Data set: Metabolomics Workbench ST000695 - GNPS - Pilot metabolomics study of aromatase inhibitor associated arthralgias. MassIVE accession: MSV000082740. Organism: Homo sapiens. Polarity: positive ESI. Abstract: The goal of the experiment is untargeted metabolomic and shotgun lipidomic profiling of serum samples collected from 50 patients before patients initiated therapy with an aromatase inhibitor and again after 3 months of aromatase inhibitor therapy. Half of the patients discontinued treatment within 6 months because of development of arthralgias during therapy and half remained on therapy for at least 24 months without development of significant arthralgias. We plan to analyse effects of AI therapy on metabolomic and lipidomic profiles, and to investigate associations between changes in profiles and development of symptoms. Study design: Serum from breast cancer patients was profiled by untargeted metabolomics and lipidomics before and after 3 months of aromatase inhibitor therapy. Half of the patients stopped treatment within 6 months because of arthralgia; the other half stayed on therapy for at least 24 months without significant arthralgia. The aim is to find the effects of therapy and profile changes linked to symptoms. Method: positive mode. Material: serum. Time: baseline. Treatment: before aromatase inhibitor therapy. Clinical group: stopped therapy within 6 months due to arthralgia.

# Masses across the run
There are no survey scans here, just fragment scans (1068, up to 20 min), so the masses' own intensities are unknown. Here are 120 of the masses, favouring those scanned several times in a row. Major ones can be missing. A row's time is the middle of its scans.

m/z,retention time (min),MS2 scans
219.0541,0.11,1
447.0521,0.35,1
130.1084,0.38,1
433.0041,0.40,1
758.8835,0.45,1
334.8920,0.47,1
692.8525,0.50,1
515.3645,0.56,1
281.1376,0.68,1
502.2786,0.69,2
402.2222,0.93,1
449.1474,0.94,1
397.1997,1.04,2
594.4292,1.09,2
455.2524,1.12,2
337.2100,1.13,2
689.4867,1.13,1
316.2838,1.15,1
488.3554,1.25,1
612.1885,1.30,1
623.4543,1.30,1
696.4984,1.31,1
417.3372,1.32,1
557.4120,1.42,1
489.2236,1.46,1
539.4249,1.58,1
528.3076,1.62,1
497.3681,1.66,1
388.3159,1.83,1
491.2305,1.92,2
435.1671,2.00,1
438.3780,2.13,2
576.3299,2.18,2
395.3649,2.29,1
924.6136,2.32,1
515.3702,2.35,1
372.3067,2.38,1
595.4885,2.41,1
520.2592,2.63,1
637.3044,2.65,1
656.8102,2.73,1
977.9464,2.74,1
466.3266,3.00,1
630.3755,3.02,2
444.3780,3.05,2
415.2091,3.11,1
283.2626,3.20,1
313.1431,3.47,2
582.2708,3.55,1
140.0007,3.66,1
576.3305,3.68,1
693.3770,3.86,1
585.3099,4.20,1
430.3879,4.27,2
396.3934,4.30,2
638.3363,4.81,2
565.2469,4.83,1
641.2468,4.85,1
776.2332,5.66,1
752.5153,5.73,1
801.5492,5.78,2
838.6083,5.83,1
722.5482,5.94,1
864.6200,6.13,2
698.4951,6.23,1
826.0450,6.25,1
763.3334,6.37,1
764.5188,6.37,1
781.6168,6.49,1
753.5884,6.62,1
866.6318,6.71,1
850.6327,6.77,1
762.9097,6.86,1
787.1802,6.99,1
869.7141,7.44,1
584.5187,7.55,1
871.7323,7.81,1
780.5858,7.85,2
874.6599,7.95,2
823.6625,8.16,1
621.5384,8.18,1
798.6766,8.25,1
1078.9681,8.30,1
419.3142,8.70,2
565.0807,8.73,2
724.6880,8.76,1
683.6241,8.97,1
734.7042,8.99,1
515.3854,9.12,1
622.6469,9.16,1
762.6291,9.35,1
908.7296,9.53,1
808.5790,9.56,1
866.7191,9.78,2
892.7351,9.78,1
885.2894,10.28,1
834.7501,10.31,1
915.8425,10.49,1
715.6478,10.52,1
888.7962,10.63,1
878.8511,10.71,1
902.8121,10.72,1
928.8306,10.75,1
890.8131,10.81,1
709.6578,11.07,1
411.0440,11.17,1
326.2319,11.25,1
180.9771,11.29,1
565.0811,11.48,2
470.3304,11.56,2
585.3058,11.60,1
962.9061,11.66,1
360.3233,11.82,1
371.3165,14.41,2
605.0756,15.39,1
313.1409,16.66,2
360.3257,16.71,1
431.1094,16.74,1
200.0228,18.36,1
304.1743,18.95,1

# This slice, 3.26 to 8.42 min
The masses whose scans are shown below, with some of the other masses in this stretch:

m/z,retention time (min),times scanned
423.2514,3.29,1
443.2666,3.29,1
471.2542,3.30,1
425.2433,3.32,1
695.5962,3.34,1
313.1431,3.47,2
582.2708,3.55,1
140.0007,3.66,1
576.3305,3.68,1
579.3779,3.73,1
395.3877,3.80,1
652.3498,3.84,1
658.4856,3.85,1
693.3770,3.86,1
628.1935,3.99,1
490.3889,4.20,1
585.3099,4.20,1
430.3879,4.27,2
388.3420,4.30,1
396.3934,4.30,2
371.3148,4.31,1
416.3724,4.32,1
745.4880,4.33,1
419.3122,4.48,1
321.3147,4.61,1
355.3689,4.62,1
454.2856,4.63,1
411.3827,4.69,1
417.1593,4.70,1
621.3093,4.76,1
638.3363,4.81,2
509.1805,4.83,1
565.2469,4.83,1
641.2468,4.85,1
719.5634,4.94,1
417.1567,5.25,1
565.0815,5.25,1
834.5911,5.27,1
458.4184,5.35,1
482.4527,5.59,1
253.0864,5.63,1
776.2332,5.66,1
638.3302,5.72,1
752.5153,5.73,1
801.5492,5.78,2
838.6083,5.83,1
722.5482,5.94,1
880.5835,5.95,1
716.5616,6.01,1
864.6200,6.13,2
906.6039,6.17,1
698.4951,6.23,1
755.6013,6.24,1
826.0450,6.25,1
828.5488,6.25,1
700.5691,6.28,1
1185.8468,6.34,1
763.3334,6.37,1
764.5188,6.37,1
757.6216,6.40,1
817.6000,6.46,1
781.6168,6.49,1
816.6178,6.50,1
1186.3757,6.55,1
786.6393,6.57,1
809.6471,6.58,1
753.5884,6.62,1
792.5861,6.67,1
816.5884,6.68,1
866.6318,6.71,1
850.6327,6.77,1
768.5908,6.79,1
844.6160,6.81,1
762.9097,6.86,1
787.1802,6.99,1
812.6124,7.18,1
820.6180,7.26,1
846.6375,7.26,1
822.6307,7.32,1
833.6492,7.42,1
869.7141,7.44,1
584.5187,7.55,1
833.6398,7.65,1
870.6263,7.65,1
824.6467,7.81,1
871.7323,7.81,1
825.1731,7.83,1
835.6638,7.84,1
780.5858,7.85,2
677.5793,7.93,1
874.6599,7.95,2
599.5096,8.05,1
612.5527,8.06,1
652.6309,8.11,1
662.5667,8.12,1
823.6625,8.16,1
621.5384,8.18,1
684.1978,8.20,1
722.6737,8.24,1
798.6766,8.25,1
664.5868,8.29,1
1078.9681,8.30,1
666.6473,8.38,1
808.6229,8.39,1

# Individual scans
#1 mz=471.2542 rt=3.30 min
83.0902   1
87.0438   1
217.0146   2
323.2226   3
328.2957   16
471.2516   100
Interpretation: Candidate ion formulas, none certain: C22H40NaO9+ 0.20. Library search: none.

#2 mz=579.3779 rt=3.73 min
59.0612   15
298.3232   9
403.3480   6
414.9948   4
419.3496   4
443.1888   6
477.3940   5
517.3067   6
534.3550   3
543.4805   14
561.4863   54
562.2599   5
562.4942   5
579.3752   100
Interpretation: Losses from the precursor: C6H8O6 to 403.3480. Low-mass fragments fit 59.0612 C2H7N2+. Formula: undetermined. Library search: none.

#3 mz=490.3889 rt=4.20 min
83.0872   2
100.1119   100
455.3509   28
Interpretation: Composition C30H52NO4+; not identified further. Estimated probability 0.92.
Ranked candidates for C30H48O4 [M+NH4]+:
- 0.11 Echinocystic acid, CC1(C)CCC2(C(=O)O)C(O)CC3(C)C(=CCC4C5(C)CCC(O)C(C)(C)C5CCC43C)C2C1
- 0.89 other
Peaks:
- 455.3509 = C30H47O3+ (loss of H2O + NH3)
- 100.1119 = C6H14N+

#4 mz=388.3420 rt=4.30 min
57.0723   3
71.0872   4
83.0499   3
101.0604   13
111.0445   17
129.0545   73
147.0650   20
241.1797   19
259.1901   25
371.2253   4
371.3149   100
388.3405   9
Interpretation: [M+NH4]+ of C22H42O4, probably Di(2-ethylhexyl) adipate, CCCCC(CC)COC(=O)CCCCC(=O)OCC(CC)CCCC. Estimated probability 0.85. Class: Fatty Acyls.
Ranked candidates for C22H42O4 [M+NH4]+:
- 0.85 Di(2-ethylhexyl) adipate, CCCCC(CC)COC(=O)CCCCC(=O)OCC(CC)CCCC
- 0.07 Dioctyl adipate, CCCCCCCCOC(=O)CCCCC(=O)OCCCCCCCC
- 0.08 other
Peaks:
- 388.3405 = C22H46NO4+ precursor
- 371.3149 = C22H43O4+ (loss of NH3)
- 259.1901 = C14H27O4+ from *OC(=O)CCCCC(=O)OCC(CC)CCCC
- 147.0650 = C6H11O4+
- 129.0545 = C6H9O3+
- 111.0445 = C6H7O2+
- 101.0604 = C5H9O2+

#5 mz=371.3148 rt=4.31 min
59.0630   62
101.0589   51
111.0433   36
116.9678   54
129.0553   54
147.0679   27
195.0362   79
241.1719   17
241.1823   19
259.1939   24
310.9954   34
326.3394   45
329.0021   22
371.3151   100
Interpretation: Appears at about the same time as scan 4, and the two masses fit one molecule, C22H42O4, as [M+NH4]+ there and [M+H]+ here. That would make the ion C22H43O4+.

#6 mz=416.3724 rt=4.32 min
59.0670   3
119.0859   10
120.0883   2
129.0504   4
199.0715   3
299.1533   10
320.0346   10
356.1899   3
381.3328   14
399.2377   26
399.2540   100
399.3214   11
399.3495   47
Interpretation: Losses from the precursor: NH3 to 399.3495. Low-mass fragments fit 119.0859 C9H11+. Formula: undetermined. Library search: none.

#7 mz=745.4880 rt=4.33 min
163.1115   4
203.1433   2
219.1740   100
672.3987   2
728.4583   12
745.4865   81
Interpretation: [M+NH4]+ of C44H61N3O6; best candidate, uncertain: CC(C)(C)c1cc(Cn2c(=O)n(Cc3cc(C(C)(C)C)c(O)c(C(C)(C)C)c3)c(=O)n(Cc3cc(C(C)(C)C)c(O)c(C(C)(C)C)c3)c2=O)ccc1O. Estimated probability 0.67. Class: Benzene and substituted derivatives.
Ranked candidates for C44H61N3O6 [M+NH4]+:
- 0.67 CC(C)(C)c1cc(Cn2c(=O)n(Cc3cc(C(C)(C)C)c(O)c(C(C)(C)C)c3)c(=O)n(Cc3cc(C(C)(C)C)c(O)c(C(C)(C)C)c3)c2=O)ccc1O
- 0.33 other
Peaks:
- 745.4865 = C44H65N4O6+ precursor
- 728.4583 = C44H62N3O6+ (loss of NH3)
- 219.1740 = C15H23O+
- 163.1115 = C11H15O+

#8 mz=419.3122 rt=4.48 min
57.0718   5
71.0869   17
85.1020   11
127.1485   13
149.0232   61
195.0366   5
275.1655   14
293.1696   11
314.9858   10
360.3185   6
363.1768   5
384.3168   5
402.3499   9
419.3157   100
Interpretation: Ion C26H43O4+, likely [M+H]+ of C26H42O4; structure open. Estimated probability 0.89. Class: Benzene and substituted derivatives. This scan alone may not settle the call.
Ranked candidates for C26H42O4 [M+H]+:
- 0.10 Diisononyl phthalate, CC(C)CCCCCCOC(=O)c1ccccc1C(=O)OCCCCCCC(C)C
- 0.07 Bis(3,5,5-trimethylhexyl) phthalate, CC(CCOC(=O)c1ccccc1C(=O)OCCC(C)CC(C)(C)C)CC(C)(C)C
- 0.06 bis(4,6-dimethylheptyl) benzene-1,2-dicarboxylate, CC(C)CC(C)CCCOC(=O)c1ccccc1C(=O)OCCCC(C)CC(C)C
- 0.04 bis(4,5,5-trimethylhexyl) benzene-1,2-dicarboxylate, CC(CCCOC(=O)c1ccccc1C(=O)OCCCC(C)C(C)(C)C)C(C)(C)C
- 0.73 other
Peaks:
- 419.3157 = C26H43O4+ precursor
- 275.1655 = C17H23O3+
- 149.0232 = C8H5O3+
- 127.1485 = C9H19+
- 85.1020 = C6H13+

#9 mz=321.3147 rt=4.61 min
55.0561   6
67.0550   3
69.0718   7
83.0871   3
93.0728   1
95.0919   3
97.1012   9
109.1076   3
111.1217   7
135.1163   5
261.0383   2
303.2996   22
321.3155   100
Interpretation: Ion formula probably C22H41O+. This scan alone may not settle the call.

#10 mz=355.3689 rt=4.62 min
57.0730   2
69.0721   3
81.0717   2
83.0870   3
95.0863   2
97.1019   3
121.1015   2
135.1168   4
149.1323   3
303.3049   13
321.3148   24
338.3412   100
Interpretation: Ion formula probably C22H47N2O+. Estimated probability 0.81.
Peaks:
- 338.3412 = C22H44NO+ (loss of NH3)

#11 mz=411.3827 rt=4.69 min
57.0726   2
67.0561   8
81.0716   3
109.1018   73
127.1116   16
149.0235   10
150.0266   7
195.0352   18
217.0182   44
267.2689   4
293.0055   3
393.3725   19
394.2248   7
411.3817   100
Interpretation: Ion formula probably C26H51O3+. Estimated probability 0.58.
Peaks:
- 411.3817 = C26H51O3+ precursor
- 393.3725 = C26H49O2+ (loss of H2O)
- 267.2689 = C18H35O+
- 127.1116 = C8H15O+
- 109.1018 = C8H13+

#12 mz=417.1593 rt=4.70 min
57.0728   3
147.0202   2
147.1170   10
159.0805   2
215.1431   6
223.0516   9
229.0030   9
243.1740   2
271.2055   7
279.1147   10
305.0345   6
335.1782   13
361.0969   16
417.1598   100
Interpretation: [M+H]+ of C19H30O6P2, probably CC(C)(C)c1ccc(OP2OCC3(COP(O)OC3)CO2)c(C(C)(C)C)c1. Estimated probability 0.79. Class: Benzene and substituted derivatives.
Ranked candidates for C19H30O6P2 [M+H]+:
- 0.79 CC(C)(C)c1ccc(OP2OCC3(COP(O)OC3)CO2)c(C(C)(C)C)c1
- 0.21 other
Peaks:
- 417.1598 = C19H31O6P2+ precursor
- 361.0969 = C15H23O6P2+ (loss of C4H8)
- 335.1782 = C19H28O3P+ (loss of H3O3P)
- 305.0345 = C11H15O6P2+
- 279.1147 = C15H20O3P+
- 243.1740 = C17H23O+
- 229.0030 = C5H11O6P2+ from *OP1OCC2(COP(O)OC2)CO1
- 223.0516 = C11H12O3P+
- 215.1431 = C15H19O+
- 159.0805 = C11H11O+
- 147.1170 = C11H15+
- 147.0202 = C5H8O3P+

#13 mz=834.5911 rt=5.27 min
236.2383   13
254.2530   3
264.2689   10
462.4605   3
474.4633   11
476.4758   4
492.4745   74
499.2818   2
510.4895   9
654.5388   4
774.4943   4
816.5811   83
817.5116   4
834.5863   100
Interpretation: Tentative: Hex2Cer 32:1;O2 (C44H83NO13, [M+H]+).
Peaks:
- 834.5863 = C44H84NO13+ precursor
- 816.5811 = C44H82NO12+ (loss of H2O)
- 264.2689 = C18H34N+
- 236.2383 = C16H30N+

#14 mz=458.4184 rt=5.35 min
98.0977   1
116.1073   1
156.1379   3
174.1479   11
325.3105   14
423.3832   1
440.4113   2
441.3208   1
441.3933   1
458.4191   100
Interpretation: Ion C27H56NO4+, likely [M+H]+ of C27H55NO4; structure open. Estimated probability 0.94. Class: Fatty Acyls.
Ranked candidates for C27H55NO4 [M+H]+:
- 0.10 CCCCCCCCCCCCCCCCCC(=O)OC(C)CN(CC(C)O)CC(C)O (in silico)
- 0.90 other
Peaks:
- 458.4191 = C27H56NO4+ precursor
- 441.3933 = C27H53O4+ (loss of NH3)
- 440.4113 = C27H54NO3+ (loss of H2O)
- 423.3832 = C27H51O3+ (loss of H2O + NH3)
- 325.3105 = C21H41O2+
- 174.1479 = C9H20NO2+
- 156.1379 = C9H18NO+
- 116.1073 = C6H14NO+

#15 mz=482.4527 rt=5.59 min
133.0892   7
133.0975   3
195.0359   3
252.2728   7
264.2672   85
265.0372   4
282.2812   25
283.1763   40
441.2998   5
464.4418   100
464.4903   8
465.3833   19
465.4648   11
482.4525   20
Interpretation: Lipid: Cer 18:1;O2/12:0 (C30H59NO3, [M+H]+).
Peaks:
- 482.4525 = C30H60NO3+ precursor
- 282.2812 = C18H36NO+
- 264.2672 = C18H34N+

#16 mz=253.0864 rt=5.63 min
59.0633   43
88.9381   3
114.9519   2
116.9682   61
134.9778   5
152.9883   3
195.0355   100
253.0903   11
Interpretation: Ion formula probably C16H13O3+. May be an in-source fragment. Some main peaks are unassigned, so the spectrum may be mixed.

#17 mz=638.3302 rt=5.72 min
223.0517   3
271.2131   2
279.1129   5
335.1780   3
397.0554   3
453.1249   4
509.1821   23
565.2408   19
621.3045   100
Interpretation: Losses from the precursor: NH3 to 621.3045. Candidate ion formulas, none certain: C34H49NNaO9+ 0.09. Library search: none.

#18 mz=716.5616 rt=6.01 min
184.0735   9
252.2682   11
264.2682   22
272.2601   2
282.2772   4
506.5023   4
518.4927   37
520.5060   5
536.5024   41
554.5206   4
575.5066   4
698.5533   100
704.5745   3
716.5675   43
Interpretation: Ion C40H78NO9+, likely [M+H]+ of C40H77NO9; structure open. Estimated probability 0.98. Class: Sphingolipids.
Peaks:
- 716.5675 = C40H78NO9+ precursor
- 698.5533 = C40H76NO8+ (loss of H2O)
- 575.5066 = C37H67O4+
- 536.5024 = C34H66NO3+
- 520.5060 = C34H66NO2+
- 518.4927 = C34H64NO2+
- 264.2682 = C18H34N+
- 252.2682 = C17H34N+

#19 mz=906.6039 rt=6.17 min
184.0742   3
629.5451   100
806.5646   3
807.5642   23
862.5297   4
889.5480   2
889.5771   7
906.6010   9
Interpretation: PI 38:3, C47H85O13P, [M+NH4]+; phosphatidylinositol by its class-specific fragments. Only the total of carbons and double bonds is known.
Peaks:
- 906.6010 = C47H89NO13P+ precursor
- 889.5771 = C47H86O13P+ (loss of NH3)

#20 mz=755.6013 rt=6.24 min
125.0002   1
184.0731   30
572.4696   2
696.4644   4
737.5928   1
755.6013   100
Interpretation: sphingomyelin; SM 38:3;O2; C43H83N2O6P; [M+H]+.
Peaks:
- 755.6013 = C43H84N2O6P+ precursor
- 737.5928 = C43H82N2O5P+ (loss of H2O)
- 184.0731 = C5H15NO4P+

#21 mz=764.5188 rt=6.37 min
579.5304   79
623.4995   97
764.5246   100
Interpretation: Lipid: PE 38:6 (C43H74NO8P, [M+H]+).

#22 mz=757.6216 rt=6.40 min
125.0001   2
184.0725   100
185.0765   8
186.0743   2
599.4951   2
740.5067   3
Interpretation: Level 3: SM 38:2;O2 | C43H85N2O6P | [M+H]+.
Peaks:
- 184.0725 = C5H15NO4P+

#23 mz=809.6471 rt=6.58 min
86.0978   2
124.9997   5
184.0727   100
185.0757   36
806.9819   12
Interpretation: Ion C47H90N2O6P+, likely [M+H]+ of C47H89N2O6P; structure open. Estimated probability 0.81.
Peaks:
- 184.0727 = C5H15NO4P+
- 124.9997 = C2H6O4P+

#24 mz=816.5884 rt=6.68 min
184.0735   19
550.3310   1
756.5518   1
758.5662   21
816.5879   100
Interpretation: Ion C48H83NO7P+, likely [M+H]+ of C48H82NO7P; structure open. Estimated probability 0.95. Class: Glycerophospholipids.
Peaks:
- 816.5879 = C48H83NO7P+ precursor
- 758.5662 = C46H79O6P+•
- 184.0735 = C5H15NO4P+

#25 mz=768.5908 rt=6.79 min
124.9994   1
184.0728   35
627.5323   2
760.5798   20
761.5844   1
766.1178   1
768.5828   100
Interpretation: ether phosphatidylcholine; PC O-36:4; C44H82NO7P; [M+H]+.
Peaks:
- 768.5828 = C44H83NO7P+ precursor
- 627.5323 = C41H71O4+
- 184.0728 = C5H15NO4P+

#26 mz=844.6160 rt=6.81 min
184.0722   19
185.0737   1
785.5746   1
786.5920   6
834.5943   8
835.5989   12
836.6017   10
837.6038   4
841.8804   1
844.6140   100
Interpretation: Lipid: PC O-42:8 (C50H86NO7P, [M+H]+).
Peaks:
- 844.6140 = C50H87NO7P+ precursor
- 786.5920 = C48H83O6P+•
- 184.0722 = C5H15NO4P+

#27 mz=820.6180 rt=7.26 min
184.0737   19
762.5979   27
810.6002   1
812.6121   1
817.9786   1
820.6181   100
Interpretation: ether phosphatidylcholine; PC O-40:6; C48H86NO7P; [M+H]+. Sum composition; the individual chains are not resolved.
Peaks:
- 820.6181 = C48H87NO7P+ precursor
- 762.5979 = C46H83O6P+•
- 184.0737 = C5H15NO4P+

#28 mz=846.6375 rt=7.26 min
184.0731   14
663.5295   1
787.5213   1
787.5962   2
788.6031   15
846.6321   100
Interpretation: [M+H]+ of PC O-42:7, C50H88NO7P (rule-based lipid annotation).
Peaks:
- 846.6321 = C50H89NO7P+ precursor
- 788.6031 = C48H85O6P+•
- 787.5962 = C48H84O6P+ (loss of C2H5NO)
- 663.5295 = C37H76O7P+
- 184.0731 = C5H15NO4P+

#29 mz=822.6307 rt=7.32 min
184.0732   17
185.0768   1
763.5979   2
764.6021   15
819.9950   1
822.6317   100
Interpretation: [M+H]+ of PC O-40:5, C48H88NO7P (rule-based lipid annotation).
Peaks:
- 822.6317 = C48H89NO7P+ precursor
- 763.5979 = C46H84O6P+ (loss of C2H5NO)
- 184.0732 = C5H15NO4P+

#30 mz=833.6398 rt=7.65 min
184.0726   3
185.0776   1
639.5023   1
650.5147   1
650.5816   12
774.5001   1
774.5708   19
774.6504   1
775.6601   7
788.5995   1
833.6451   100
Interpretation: Composition C47H91N2NaO6P+; not identified further.

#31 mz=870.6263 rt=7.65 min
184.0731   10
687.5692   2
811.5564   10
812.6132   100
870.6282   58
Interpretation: Likely the lipid PC O-42:6 (C50H90NO7P, [M+Na]+). Estimated probability 0.87.
Peaks:
- 870.6282 = C50H90NNaO7P+ precursor
- 812.6132 = C50H85O6P+•
- 811.5564 = C47H81NaO7P+ (loss of C3H9N)

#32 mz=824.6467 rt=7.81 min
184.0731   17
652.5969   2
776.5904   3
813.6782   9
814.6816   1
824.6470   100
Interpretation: Lipid: PC O-40:4 (C48H90NO7P, [M+H]+). Sum composition; the individual chains are not resolved.
Peaks:
- 824.6470 = C48H91NO7P+ precursor
- 776.5904 = C46H83NO6P+
- 184.0731 = C5H15NO4P+

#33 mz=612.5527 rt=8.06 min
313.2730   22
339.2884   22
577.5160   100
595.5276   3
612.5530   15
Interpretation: Ion C37H74NO5+, likely [M+NH4]+ of C37H70O5; structure open. Estimated probability 0.98. Class: Glycerolipids.
Peaks:
- 612.5530 = C37H74NO5+ precursor
- 577.5160 = C37H69O4+ (loss of H2O + NH3)
- 339.2884 = C21H39O3+
- 313.2730 = C19H37O3+

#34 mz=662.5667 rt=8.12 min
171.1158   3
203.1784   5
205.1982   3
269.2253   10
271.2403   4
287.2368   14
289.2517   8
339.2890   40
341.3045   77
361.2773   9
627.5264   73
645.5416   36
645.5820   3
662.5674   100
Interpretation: Composition C41H76NO5+; not identified further. Estimated probability 1.00. Class: Glycerolipids.
Peaks:
- 662.5674 = C41H76NO5+ precursor
- 645.5416 = C41H73O5+ (loss of NH3)
- 361.2773 = C26H35N+•
- 341.3045 = C21H41O3+
- 339.2890 = C21H39O3+
- 289.2517 = C20H33O+
- 287.2368 = C20H31O+
- 271.2403 = C20H31+
- 269.2253 = C20H29+
- 203.1784 = C15H23+

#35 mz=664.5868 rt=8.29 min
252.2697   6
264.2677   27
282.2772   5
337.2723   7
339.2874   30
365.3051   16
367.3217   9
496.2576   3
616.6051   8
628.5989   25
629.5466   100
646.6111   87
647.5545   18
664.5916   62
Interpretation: Composition C41H78NO5+; not identified further. Estimated probability 1.00. Class: Glycerolipids.
Peaks:
- 664.5916 = C41H78NO5+ precursor
- 629.5466 = C41H73O4+ (loss of H2O + NH3)
- 367.3217 = C23H43O3+
- 365.3051 = C23H41O3+
- 339.2874 = C21H39O3+
- 337.2723 = C21H37O3+
- 282.2772 = C18H36NO+
- 264.2677 = C18H34N+
- 252.2697 = C17H34N+

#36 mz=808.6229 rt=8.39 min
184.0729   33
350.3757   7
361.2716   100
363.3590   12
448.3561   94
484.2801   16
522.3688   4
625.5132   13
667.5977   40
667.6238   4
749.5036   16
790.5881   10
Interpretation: Composition C47H87NO7P+; not identified further. Estimated probability 0.97. Class: Glycerophospholipids.
Peaks:
- 790.5881 = C47H83O7P+•
- 625.5132 = C34H74O7P+
- 484.2801 = C25H43NO6P+
- 448.3561 = C24H51NO4P+
- 361.2716 = C23H37O3+
- 350.3757 = C24H48N+
- 184.0729 = C5H15NO4P+

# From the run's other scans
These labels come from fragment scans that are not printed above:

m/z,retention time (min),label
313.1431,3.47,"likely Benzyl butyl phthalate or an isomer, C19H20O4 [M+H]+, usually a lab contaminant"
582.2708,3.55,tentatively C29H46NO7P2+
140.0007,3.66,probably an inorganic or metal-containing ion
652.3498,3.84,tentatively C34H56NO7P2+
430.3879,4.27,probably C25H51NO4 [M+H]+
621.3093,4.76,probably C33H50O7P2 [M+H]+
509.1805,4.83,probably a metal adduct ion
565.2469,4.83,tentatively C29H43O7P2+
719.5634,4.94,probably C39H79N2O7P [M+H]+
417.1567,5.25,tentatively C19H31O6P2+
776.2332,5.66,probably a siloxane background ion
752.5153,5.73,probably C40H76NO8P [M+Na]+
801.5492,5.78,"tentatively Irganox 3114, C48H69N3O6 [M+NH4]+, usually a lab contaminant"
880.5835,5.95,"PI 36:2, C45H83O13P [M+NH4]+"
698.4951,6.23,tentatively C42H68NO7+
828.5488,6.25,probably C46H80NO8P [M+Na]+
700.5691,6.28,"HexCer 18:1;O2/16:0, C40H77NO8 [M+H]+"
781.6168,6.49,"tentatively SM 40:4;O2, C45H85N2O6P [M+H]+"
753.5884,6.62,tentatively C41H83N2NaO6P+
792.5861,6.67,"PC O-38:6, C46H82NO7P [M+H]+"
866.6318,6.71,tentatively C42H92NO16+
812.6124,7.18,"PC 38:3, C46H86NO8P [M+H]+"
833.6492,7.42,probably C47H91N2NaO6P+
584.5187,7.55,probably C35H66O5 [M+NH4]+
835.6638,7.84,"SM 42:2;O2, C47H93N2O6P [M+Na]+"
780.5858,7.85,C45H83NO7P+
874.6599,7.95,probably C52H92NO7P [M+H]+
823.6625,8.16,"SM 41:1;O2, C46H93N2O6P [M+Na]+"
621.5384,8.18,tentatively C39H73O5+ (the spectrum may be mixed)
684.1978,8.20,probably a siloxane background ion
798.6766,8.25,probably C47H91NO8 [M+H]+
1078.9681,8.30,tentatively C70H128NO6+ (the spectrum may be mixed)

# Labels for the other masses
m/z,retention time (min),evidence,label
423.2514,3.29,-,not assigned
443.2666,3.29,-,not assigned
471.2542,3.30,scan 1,not assigned
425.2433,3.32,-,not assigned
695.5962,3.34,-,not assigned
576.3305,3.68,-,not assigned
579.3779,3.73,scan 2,not assigned
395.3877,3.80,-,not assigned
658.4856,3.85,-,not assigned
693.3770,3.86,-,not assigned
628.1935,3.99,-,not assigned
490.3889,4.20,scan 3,C30H52NO4+
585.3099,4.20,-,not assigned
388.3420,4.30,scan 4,"likely Di(2-ethylhexyl) adipate, C22H42O4 [M+NH4]+, usually a lab contaminant"
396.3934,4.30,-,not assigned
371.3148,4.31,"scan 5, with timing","probably [M+H]+ of the molecule that gives 388.3420 (likely Di(2-ethylhexyl) adipate), usually a lab contaminant"
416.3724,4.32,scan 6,not assigned
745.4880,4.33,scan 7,"tentatively CC(C)(C)c1cc(Cn2c(=O)n(Cc3cc(C(C)(C)C)c(O)c(C(C)(C)C)c3)c(=O)n(Cc3cc(C(C)(C)C)c(O)c(C(C)(C)C)c3)c2=O)ccc1O, C44H61N3O6 [M+NH4]+, usually a lab contaminant"
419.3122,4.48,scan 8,probably C26H42O4 [M+H]+
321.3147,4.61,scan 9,tentatively C22H41O+
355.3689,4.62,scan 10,tentatively C22H47N2O+
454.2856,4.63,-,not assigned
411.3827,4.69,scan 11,tentatively C26H51O3+
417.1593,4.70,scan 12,"likely CC(C)(C)c1ccc(OP2OCC3(COP(O)OC3)CO2)c(C(C)(C)C)c1, C19H30O6P2 [M+H]+, usually a lab contaminant"
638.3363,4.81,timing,probably [M+NH4]+ of the molecule that gives 621.3093 (C33H50O7P2)
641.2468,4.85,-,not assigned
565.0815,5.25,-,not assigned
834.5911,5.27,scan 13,"tentatively Hex2Cer 32:1;O2 or an isomer, C44H83NO13 [M+H]+"
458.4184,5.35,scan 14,probably C27H55NO4 [M+H]+
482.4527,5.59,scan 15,"Cer 18:1;O2/12:0, C30H59NO3 [M+H]+"
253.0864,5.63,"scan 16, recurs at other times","tentatively C16H13O3+ (the spectrum may be mixed) (perhaps background, or a peak's tail)"
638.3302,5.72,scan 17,not assigned
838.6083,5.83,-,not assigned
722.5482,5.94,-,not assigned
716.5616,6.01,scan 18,probably C40H77NO9 [M+H]+
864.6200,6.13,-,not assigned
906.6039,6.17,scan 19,"PI 38:3, C47H85O13P [M+NH4]+"
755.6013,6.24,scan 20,"SM 38:3;O2, C43H83N2O6P [M+H]+"
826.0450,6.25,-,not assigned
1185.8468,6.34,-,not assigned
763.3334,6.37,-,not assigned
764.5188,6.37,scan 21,"PE 38:6, C43H74NO8P [M+H]+"
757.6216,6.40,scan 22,"SM 38:2;O2, C43H85N2O6P [M+H]+"
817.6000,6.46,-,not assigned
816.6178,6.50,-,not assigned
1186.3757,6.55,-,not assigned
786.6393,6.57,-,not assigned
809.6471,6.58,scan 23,probably C47H89N2O6P [M+H]+
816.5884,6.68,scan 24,probably C48H82NO7P [M+H]+
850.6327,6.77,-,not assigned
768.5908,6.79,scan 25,"PC O-36:4, C44H82NO7P [M+H]+"
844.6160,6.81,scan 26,"PC O-42:8, C50H86NO7P [M+H]+"
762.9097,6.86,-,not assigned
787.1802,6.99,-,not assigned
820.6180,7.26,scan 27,"PC O-40:6, C48H86NO7P [M+H]+"
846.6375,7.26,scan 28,"PC O-42:7, C50H88NO7P [M+H]+"
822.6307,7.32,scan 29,"PC O-40:5, C48H88NO7P [M+H]+"
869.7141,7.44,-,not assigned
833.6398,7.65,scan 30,probably C47H91N2NaO6P+
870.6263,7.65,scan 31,"likely PC O-42:6, C50H90NO7P [M+Na]+"
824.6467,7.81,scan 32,"PC O-40:4, C48H90NO7P [M+H]+"
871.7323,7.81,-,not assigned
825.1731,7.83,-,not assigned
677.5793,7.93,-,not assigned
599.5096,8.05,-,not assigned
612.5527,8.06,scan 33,probably C37H70O5 [M+NH4]+
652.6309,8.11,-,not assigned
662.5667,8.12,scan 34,C41H76NO5+
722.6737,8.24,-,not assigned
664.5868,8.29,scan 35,C41H78NO5+
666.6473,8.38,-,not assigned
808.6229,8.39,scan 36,C47H87NO7P+

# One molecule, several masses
- At 4.30 min, 2 masses probably come from one molecule, likely Di(2-ethylhexyl) adipate (C22H42O4), usually a lab contaminant: 388.3420 [M+NH4]+ and 371.3148 [M+H]+.
- At 4.76 min, 2 masses probably come from one molecule, C33H50O7P2: 621.3093 [M+H]+ and 638.3363 [M+NH4]+.